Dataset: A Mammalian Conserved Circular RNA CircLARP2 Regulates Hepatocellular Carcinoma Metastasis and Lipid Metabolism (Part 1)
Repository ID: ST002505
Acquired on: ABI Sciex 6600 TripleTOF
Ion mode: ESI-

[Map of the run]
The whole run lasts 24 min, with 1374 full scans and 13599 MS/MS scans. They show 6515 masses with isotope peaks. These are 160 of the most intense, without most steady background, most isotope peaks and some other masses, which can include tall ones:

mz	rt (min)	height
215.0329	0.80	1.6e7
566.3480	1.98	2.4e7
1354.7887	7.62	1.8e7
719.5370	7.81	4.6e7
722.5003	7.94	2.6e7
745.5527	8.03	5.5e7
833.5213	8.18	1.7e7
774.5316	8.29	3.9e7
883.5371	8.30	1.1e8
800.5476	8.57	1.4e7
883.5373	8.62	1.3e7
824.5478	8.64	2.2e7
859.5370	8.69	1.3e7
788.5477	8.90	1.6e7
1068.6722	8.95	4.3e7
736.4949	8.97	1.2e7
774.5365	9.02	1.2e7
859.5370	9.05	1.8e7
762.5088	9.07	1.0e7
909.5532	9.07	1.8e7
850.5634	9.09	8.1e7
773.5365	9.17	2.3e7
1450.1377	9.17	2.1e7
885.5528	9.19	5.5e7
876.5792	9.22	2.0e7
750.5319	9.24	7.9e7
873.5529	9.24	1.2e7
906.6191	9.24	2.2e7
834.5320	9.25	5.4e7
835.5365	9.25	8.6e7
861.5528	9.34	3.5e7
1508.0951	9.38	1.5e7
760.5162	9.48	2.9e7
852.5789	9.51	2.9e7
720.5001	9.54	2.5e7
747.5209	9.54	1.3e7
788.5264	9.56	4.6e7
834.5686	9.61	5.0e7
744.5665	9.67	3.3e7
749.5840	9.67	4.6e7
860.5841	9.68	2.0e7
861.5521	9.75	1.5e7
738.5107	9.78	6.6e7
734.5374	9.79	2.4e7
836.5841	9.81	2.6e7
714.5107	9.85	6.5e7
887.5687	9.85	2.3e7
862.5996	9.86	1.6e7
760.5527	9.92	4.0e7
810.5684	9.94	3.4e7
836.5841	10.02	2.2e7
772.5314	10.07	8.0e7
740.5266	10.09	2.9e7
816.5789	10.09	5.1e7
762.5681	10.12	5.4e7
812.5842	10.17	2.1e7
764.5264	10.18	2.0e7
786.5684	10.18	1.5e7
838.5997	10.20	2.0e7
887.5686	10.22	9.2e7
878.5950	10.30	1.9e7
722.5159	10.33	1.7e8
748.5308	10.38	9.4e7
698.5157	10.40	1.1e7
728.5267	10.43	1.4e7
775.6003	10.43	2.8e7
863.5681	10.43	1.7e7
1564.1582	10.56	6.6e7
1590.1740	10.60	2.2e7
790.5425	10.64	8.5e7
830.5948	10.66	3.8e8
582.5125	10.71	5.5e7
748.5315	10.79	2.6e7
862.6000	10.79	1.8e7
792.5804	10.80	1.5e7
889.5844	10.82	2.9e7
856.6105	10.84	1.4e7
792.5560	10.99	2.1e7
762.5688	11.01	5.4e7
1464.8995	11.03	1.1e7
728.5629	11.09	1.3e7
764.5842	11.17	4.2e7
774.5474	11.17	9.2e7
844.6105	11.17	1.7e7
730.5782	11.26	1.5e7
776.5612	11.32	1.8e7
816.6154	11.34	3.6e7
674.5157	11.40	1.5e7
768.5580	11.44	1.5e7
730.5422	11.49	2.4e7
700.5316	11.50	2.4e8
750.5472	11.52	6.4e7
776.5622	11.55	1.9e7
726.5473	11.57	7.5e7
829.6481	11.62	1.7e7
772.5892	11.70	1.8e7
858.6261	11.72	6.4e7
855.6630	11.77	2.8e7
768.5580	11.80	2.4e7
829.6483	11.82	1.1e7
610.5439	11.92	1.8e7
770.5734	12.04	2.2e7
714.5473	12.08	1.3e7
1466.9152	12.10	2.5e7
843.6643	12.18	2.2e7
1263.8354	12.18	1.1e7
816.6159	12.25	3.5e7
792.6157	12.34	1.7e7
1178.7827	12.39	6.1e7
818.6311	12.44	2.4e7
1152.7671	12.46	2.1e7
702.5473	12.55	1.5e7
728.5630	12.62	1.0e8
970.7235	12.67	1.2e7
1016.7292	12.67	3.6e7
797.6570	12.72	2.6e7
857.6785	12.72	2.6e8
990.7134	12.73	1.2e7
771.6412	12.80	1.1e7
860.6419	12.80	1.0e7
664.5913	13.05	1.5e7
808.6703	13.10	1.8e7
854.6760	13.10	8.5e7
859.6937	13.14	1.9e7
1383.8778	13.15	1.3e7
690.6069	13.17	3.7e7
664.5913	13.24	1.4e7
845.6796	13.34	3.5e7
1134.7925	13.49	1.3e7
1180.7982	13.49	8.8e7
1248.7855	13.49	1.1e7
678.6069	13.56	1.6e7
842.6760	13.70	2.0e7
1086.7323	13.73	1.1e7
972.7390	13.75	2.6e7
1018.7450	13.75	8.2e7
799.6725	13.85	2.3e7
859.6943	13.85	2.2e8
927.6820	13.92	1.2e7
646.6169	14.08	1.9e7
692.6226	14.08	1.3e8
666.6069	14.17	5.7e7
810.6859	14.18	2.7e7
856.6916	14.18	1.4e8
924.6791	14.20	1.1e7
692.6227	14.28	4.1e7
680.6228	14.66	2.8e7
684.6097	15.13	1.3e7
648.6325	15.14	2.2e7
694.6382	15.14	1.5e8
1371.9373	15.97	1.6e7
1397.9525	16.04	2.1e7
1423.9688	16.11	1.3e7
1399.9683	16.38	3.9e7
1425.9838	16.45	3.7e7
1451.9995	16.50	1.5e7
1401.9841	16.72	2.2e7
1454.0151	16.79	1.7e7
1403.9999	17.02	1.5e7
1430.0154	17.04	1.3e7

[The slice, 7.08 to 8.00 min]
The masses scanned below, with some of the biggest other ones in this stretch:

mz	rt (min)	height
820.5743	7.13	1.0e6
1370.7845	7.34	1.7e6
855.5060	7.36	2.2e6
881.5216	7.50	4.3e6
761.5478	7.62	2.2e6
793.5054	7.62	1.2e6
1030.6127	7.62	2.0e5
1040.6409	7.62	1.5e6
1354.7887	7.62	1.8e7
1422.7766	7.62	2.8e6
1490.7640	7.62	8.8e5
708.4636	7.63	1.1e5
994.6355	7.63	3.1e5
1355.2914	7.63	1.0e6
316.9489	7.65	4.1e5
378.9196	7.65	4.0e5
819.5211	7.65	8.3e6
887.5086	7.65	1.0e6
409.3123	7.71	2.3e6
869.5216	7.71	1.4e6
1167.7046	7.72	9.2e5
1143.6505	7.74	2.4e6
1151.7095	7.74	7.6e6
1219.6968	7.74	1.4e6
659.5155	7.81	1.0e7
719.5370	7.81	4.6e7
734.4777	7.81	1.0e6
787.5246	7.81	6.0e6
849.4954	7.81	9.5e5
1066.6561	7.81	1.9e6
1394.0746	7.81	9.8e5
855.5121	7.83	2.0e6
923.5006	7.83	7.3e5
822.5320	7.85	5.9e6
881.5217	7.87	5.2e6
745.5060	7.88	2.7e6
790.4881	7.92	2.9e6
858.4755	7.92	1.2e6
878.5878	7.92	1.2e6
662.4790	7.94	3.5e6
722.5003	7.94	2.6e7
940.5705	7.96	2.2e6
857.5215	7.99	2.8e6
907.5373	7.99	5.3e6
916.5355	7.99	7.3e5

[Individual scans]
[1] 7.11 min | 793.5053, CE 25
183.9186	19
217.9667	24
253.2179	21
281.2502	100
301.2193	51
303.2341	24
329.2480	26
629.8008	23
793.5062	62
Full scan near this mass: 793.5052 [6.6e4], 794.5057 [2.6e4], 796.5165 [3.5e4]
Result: The ion is C44H74O10P-. (p = 1.00). Class: Glycerophospholipids.
Fragment ions:
- 793.5062 C44H74O10P- precursor
- 303.2341 C20H31O2-
- 281.2502 C18H33O2-
- 253.2179 C16H29O2-

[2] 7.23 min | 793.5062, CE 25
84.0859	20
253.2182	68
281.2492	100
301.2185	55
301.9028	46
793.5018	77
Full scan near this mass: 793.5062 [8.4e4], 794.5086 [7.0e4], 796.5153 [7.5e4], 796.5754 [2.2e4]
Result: Tentative composition C44H74O10P-. (p = 0.90). Class: Glycerophospholipids.
Fragment ions:
- 793.5018 C44H74O10P- precursor
- 301.2185 C20H29O2-
- 281.2492 C18H33O2-
- 253.2182 C16H29O2-

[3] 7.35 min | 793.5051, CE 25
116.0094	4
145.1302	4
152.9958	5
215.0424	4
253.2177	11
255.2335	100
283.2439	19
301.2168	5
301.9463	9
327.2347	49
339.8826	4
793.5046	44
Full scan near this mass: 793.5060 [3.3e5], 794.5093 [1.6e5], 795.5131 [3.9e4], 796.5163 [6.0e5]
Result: Lipid: PG 16:0_22:6 (C44H75O10P, [M-H]-).
Fragment ions:
- 793.5046 C44H74O10P- precursor
- 327.2347 C22H31O2-
- 283.2439 C21H31-
- 255.2335 C16H31O2-
- 253.2177 C16H29O2-
- 152.9958 C3H6O5P-

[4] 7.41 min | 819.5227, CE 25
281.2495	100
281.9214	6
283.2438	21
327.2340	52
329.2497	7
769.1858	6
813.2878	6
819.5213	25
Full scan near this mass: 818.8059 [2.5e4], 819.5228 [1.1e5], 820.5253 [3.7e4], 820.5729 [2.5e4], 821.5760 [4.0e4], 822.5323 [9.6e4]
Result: The ion is C46H76O10P-. (p = 1.00). Class: Glycerophospholipids.
Fragment ions:
- 819.5213 C46H76O10P- precursor
- 329.2497 C22H33O2-
- 327.2340 C22H31O2-
- 283.2438 C21H31-
- 281.2495 C18H33O2-

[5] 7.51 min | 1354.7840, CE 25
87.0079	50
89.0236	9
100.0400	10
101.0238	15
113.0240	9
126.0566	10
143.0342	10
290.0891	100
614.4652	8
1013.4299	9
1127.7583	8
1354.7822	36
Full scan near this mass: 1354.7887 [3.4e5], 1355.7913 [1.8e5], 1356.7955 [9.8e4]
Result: [M-H]- of C65H117N3O26; a weak lead is CCCCCCCCCCCCCC=CC(O)C(COC1OC(CO)C(OC2OC(CO)C(OC3OC(COC4(C(=O)O)CC(O)C(NC(C)=O)C(C(O)C(O)CO)O4)C(O)C(O)C3NC(C)=O)C(O)C2O)C(O)C1O)NC(=O)CCCCCCCCCCCCCCC or something close to it. (p = 0.53). Class: Sphingolipids.
Fragment ions:
- 1354.7822 C65H116N3O26- precursor
- 290.0891 C11H16NO8-
- 126.0566 C6H8NO2-
- 113.0240 C5H5O3-
- 101.0238 C4H5O3-
- 100.0400 C4H6NO2-

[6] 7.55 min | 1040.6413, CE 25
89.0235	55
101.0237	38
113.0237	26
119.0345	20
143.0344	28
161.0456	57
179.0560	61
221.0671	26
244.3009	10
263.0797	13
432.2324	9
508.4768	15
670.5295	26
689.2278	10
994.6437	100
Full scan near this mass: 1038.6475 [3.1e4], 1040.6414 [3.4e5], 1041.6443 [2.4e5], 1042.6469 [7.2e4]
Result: The ion is C51H94NO20-.

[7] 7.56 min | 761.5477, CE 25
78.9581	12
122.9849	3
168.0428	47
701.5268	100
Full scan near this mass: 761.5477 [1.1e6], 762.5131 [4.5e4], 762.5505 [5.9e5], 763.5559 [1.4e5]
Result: Likely formula C39H77N2O7P ([M+HCOO]-, ion C40H78N2O9P-). (p = 0.97). Class: Sphingolipids.
Fragment ions:
- 701.5268 C38H74N2O7P- (loss of C2H4O2)
- 168.0428 C4H11NO4P-

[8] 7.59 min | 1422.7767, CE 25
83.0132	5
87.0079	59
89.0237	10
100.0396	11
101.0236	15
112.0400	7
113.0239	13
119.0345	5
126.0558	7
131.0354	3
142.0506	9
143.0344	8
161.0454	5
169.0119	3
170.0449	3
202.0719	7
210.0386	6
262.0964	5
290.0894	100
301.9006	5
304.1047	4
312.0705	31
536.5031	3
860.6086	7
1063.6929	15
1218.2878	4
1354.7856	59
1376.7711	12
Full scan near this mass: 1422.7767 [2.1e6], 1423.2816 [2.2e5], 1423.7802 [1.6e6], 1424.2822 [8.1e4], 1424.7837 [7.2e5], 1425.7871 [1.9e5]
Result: Comes out with scan 5, and the two masses fit one molecule, C65H117N3O26, as [M-H]- there and [M-H+HCOONa]- here. The ion is then C66H117N3NaO28-.
Fragment ions:
- 1376.7711 C65H115N3NaO26- (loss of CH2O2)
- 312.0705 C11H15NNaO8-
- 290.0894 C11H16NO8-
- 262.0964 C14H13N3NaO-
- 210.0386 C7H9NNaO5-
- 202.0719 C8H12NO5-
- 161.0454 C6H9O5-
- 142.0506 C6H8NO3-
- 126.0558 C6H8NO2-
- 119.0345 C4H7O4-
- 113.0239 C5H5O3-
- 112.0400 C5H6NO2-
- 83.0132 C4H3O2-

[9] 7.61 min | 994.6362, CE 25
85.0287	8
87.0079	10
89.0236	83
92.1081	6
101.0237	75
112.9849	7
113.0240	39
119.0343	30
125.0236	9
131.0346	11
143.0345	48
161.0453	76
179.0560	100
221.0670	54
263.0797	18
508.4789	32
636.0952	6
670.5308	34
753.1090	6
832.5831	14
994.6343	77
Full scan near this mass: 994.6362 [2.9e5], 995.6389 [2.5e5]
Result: Elutes with scan 6, and the two masses fit one molecule, C50H93NO18, as [M+HCOO]- there and [M-H]- here. [M-H]- of C50H93NO18; a weak lead is iGb3Cer d18:1/14:0, CCCCCCCCCCCCCC=CC(O)C(COC1OC(CO)C(OC2OC(CO)C(O)C(OC3OC(CO)C(O)C(O)C3O)C2O)C(O)C1O)NC(=O)CCCCCCCCCCCCC or something close to it. (p = 0.52). Class: Sphingolipids.
Fragment ions:
- 994.6343 C50H92NO18- precursor
- 832.5831 C44H82NO13-
- 221.0670 C8H13O7-
- 179.0560 C6H11O6-
- 161.0453 C6H9O5-
- 143.0345 C6H7O4-
- 131.0346 C5H7O4-
- 113.0240 C5H5O3-

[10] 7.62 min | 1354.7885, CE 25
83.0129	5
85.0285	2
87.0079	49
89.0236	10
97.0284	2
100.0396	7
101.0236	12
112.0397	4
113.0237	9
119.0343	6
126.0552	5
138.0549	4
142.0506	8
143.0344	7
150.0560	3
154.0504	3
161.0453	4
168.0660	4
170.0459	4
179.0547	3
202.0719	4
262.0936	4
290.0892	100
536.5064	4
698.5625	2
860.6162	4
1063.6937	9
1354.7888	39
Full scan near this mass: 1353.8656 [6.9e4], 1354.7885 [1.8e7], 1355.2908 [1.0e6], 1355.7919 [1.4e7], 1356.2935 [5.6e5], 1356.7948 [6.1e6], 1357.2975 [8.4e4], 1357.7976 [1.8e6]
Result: [M-H]- of C65H117N3O26; a weak lead is CCCCCCCCCCCCCC=CC(O)C(COC1OC(CO)C(OC2OC(CO)C(OC3OC(COC4(C(=O)O)CC(O)C(NC(C)=O)C(C(O)C(O)CO)O4)C(O)C(O)C3NC(C)=O)C(O)C2O)C(O)C1O)NC(=O)CCCCCCCCCCCCCCC or something close to it. (p = 0.53). Class: Sphingolipids.
Fragment ions:
- 1354.7888 C65H116N3O26- precursor
- 1063.6937 C54H99N2O18-
- 290.0892 C11H16NO8-
- 202.0719 C8H12NO5-
- 170.0459 C7H8NO4-
- 142.0506 C6H8NO3-

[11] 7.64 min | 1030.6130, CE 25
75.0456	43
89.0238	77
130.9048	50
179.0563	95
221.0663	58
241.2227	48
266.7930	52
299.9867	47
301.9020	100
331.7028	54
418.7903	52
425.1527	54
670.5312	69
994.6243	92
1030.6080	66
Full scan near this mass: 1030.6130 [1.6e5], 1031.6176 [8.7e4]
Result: Comes out with scan 9, and together they fit one molecule, C50H93NO18, as [M-H]- there and [M+Cl]- here. The ion is then C50H93ClNO18-.

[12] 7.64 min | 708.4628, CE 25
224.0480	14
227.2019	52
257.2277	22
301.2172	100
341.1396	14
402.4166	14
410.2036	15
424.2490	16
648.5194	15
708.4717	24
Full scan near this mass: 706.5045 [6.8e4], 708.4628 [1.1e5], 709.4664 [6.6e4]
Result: Likely formula C39H68NO8P ([M-H]-, ion C39H67NO8P-). (p = 0.96). Class: Glycerophospholipids.
Fragment ions:
- 424.2490 C19H39NO7P-
- 341.1396 C20H21O5-
- 301.2172 C20H29O2-
- 257.2277 C19H29-
- 227.2019 C14H27O2-
- 224.0480 C10H11NO3P-

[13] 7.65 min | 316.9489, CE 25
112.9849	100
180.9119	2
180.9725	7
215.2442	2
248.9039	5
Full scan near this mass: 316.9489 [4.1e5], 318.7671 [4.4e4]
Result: Reads as inorganic or metal-containing ion. (p = 0.80)

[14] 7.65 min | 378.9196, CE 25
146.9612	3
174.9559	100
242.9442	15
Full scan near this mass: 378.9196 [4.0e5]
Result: Reads as inorganic or metal-containing ion. (p = 0.80)

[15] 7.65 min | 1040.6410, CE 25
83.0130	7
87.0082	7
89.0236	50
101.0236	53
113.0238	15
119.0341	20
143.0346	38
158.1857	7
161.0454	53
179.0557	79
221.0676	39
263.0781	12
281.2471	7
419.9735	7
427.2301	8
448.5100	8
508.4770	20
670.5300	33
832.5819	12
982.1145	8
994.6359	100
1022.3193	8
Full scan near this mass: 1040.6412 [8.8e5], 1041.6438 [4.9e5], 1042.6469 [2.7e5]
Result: Appears at about the same time as scan 9, and the two masses fit one molecule, C50H93NO18, as [M-H]- there and [M+HCOO]- here. So this ion is probably C51H94NO20-.
Fragment ions:
- 994.6359 C50H92NO18- (loss of CH2O2)
- 832.5819 C44H82NO13-
- 670.5300 C38H72NO8-
- 427.2301 C29H31O3-
- 263.0781 C10H15O8-
- 221.0676 C8H13O7-
- 179.0557 C6H11O6-
- 161.0454 C6H9O5-
- 143.0346 C6H7O4-
- 87.0082 C3H3O3-

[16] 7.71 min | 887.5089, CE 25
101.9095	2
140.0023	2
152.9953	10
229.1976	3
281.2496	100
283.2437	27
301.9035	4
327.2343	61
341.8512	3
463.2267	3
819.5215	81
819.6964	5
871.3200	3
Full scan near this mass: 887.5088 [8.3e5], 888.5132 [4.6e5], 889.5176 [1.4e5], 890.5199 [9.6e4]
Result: Tentative composition C47H77NaO12P-.
Fragment ions:
- 819.5215 C46H76O10P- (loss of CHNaO2)
- 327.2343 C22H31O2-
- 283.2437 C21H31-
- 281.2496 C18H33O2-

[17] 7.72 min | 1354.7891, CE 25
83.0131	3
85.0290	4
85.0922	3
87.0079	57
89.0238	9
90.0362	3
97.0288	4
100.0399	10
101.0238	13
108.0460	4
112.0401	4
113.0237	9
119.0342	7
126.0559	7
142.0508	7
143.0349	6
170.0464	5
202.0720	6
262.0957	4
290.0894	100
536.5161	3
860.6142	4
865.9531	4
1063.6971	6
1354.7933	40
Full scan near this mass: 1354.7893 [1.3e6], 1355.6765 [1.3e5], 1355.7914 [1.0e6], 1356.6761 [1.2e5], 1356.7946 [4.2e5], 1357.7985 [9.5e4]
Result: [M-H]- of C65H117N3O26; a weak lead is CCCCCCCCCCCCCC=CC(O)C(COC1OC(CO)C(OC2OC(CO)C(OC3OC(COC4(C(=O)O)CC(O)C(NC(C)=O)C(C(O)C(O)CO)O4)C(O)C(O)C3NC(C)=O)C(O)C2O)C(O)C1O)NC(=O)CCCCCCCCCCCCCCC or something close to it. (p = 0.53). Class: Sphingolipids.
Fragment ions:
- 1354.7933 C65H116N3O26- precursor
- 1063.6971 C59H99O16-
- 860.6142 C46H86NO13-
- 290.0894 C11H16NO8-
- 202.0720 C8H12NO5-
- 170.0464 C7H8NO4-
- 143.0349 C6H7O4-
- 142.0508 C6H8NO3-
- 126.0559 C6H8NO2-
- 112.0401 C5H6NO2-
- 101.0238 C4H5O3-
- 100.0399 C4H6NO2-
- 89.0238 C3H5O3-

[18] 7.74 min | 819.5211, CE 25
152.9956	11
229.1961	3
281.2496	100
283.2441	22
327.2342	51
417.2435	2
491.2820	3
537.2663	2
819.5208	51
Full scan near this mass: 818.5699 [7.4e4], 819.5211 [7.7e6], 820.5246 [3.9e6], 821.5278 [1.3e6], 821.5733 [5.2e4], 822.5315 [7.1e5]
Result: Level 3: PG 18:1_22:6 | C46H77O10P | [M-H]-.
Fragment ions:
- 819.5208 C46H76O10P- precursor
- 327.2342 C22H31O2-
- 283.2441 C21H31-
- 281.2496 C18H33O2-
- 152.9956 C3H6O5P-

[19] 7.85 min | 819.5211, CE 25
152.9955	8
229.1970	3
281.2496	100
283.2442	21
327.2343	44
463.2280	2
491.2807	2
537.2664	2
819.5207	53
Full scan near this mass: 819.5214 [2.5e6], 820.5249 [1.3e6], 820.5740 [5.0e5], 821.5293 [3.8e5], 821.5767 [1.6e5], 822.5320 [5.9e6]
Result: phosphatidylglycerol (or its isomer BMP); PG 18:1_22:6; C46H77O10P; [M-H]-.
Fragment ions:
- 819.5207 C46H76O10P- precursor
- 327.2343 C22H31O2-
- 283.2442 C21H31-
- 281.2496 C18H33O2-
- 152.9955 C3H6O5P-

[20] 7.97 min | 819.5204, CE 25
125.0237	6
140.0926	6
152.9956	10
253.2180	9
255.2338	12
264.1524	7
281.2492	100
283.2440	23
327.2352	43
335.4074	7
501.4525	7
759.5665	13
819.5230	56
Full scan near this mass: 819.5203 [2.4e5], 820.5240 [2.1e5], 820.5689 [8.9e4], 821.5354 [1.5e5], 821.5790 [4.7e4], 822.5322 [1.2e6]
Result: The fragments point to phosphatidylglycerol (or its isomer BMP): PG 18:1_22:6, C46H77O10P, [M-H]-.
Fragment ions:
- 819.5230 C46H76O10P- precursor
- 501.4525 C30H61O5-
- 283.2440 C21H31-
- 281.2492 C18H33O2-
- 255.2338 C16H31O2-
- 253.2180 C16H29O2-
- 152.9956 C3H6O5P-

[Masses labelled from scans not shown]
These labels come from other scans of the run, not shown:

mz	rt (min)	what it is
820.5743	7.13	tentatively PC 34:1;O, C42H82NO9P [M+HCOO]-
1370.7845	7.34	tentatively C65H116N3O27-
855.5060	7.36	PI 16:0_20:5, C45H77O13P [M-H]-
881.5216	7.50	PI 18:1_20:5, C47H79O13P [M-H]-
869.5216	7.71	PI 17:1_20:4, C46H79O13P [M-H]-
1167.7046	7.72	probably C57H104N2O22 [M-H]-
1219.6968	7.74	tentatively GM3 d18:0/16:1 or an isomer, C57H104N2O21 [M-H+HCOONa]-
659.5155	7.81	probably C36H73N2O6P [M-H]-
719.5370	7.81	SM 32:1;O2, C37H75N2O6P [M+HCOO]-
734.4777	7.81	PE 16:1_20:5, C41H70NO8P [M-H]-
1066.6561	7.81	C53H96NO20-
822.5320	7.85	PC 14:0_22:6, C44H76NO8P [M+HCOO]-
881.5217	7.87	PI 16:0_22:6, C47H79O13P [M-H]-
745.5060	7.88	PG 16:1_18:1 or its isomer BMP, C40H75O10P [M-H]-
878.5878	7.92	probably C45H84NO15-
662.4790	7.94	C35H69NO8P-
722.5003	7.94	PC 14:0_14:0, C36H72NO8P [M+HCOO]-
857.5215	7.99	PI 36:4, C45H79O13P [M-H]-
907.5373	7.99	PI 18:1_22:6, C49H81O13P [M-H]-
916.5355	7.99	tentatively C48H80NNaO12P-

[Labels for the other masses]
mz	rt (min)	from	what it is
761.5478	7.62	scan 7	probably C39H77N2O7P [M+HCOO]-
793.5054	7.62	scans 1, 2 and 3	PG 16:0_22:6 or its isomer BMP, C44H75O10P [M-H]-
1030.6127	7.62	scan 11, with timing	probably [M+Cl]- of the molecule that gives 994.6355 (tentatively iGb3Cer d18:1/14:0 or an isomer)
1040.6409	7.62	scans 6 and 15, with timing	probably [M+HCOO]- of the molecule that gives 994.6355 (tentatively iGb3Cer d18:1/14:0 or an isomer)
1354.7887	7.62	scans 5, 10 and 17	tentatively CCCCCCCCCCCCCC=CC(O)C(COC1OC(CO)C(OC2OC(CO)C(OC3OC(COC4(C(=O)O)CC(O)C(NC(C)=O)C(C(O)C(O)CO)O4)C(O)C(O)C3NC(C)=O)C(O)C2O)C(O)C1O)NC(=O)CCCCCCCCCCCCCCC or an isomer, C65H117N3O26 [M-H]-
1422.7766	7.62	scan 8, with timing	probably [M-H+HCOONa]- of the molecule that gives 1354.7887 (C65H117N3O26)
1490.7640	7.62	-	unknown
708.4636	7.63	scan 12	probably C39H68NO8P [M-H]-
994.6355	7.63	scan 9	tentatively iGb3Cer d18:1/14:0 or an isomer, C50H93NO18 [M-H]-
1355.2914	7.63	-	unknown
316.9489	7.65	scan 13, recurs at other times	probably an inorganic or metal-containing ion (perhaps background, or a peak's tail)
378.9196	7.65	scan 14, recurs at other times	probably an inorganic or metal-containing ion (perhaps background, or a peak's tail)
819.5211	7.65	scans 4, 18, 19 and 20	PG 18:1_22:6 or its isomer BMP, C46H77O10P [M-H]-
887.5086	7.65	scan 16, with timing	probably [M-H+HCOONa]- of the molecule that gives 819.5211 (PG 18:1_22:6 or its isomer BMP)
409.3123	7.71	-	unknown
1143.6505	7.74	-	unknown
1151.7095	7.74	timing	probably [M-H]- of the molecule that gives 1219.6968 (tentatively GM3 d18:0/16:1 or an isomer)
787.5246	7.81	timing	probably [M+HCOO+HCOONa]- of the molecule that gives 719.5370 (SM 32:1;O2)
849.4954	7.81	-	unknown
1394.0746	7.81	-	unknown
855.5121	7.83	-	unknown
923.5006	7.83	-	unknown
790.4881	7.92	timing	probably [M+HCOO+HCOONa]- of the molecule that gives 722.5003 (PC 14:0_14:0)
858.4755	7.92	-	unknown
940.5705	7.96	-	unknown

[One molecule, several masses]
- At 7.62 min, 2 masses probably come from one molecule, tentatively CCCCCCCCCCCCCC=CC(O)C(COC1OC(CO)C(OC2OC(CO)C(OC3OC(COC4(C(=O)O)CC(O)C(NC(C)=O)C(C(O)C(O)CO)O4)C(O)C(O)C3NC(C)=O)C(O)C2O)C(O)C1O)NC(=O)CCCCCCCCCCCCCCC or an isomer (C65H117N3O26): 1354.7887 [M-H]- and 1422.7766 [M-H+HCOONa]-.
- At 7.63 min, 3 masses probably come from one molecule, tentatively iGb3Cer d18:1/14:0 or an isomer (C50H93NO18): 994.6355 [M-H]-, 1040.6409 [M+HCOO]- and 1030.6127 [M+Cl]-.
- At 7.65 min, 2 masses probably come from one molecule, PG 18:1_22:6 or its isomer BMP (C46H77O10P): 819.5211 [M-H]- and 887.5086 [M-H+HCOONa]-.
- At 7.74 min, 2 masses probably come from one molecule, tentatively GM3 d18:0/16:1 or an isomer (C57H104N2O21): 1219.6968 [M-H+HCOONa]- and 1151.7095 [M-H]-.
- At 7.81 min, 2 masses probably come from one molecule, SM 32:1;O2 (C37H75N2O6P): 719.5370 [M+HCOO]- and 787.5246 [M+HCOO+HCOONa]-.
- At 7.94 min, 2 masses probably come from one molecule, PC 14:0_14:0 (C36H72NO8P): 722.5003 [M+HCOO]- and 790.4881 [M+HCOO+HCOONa]-.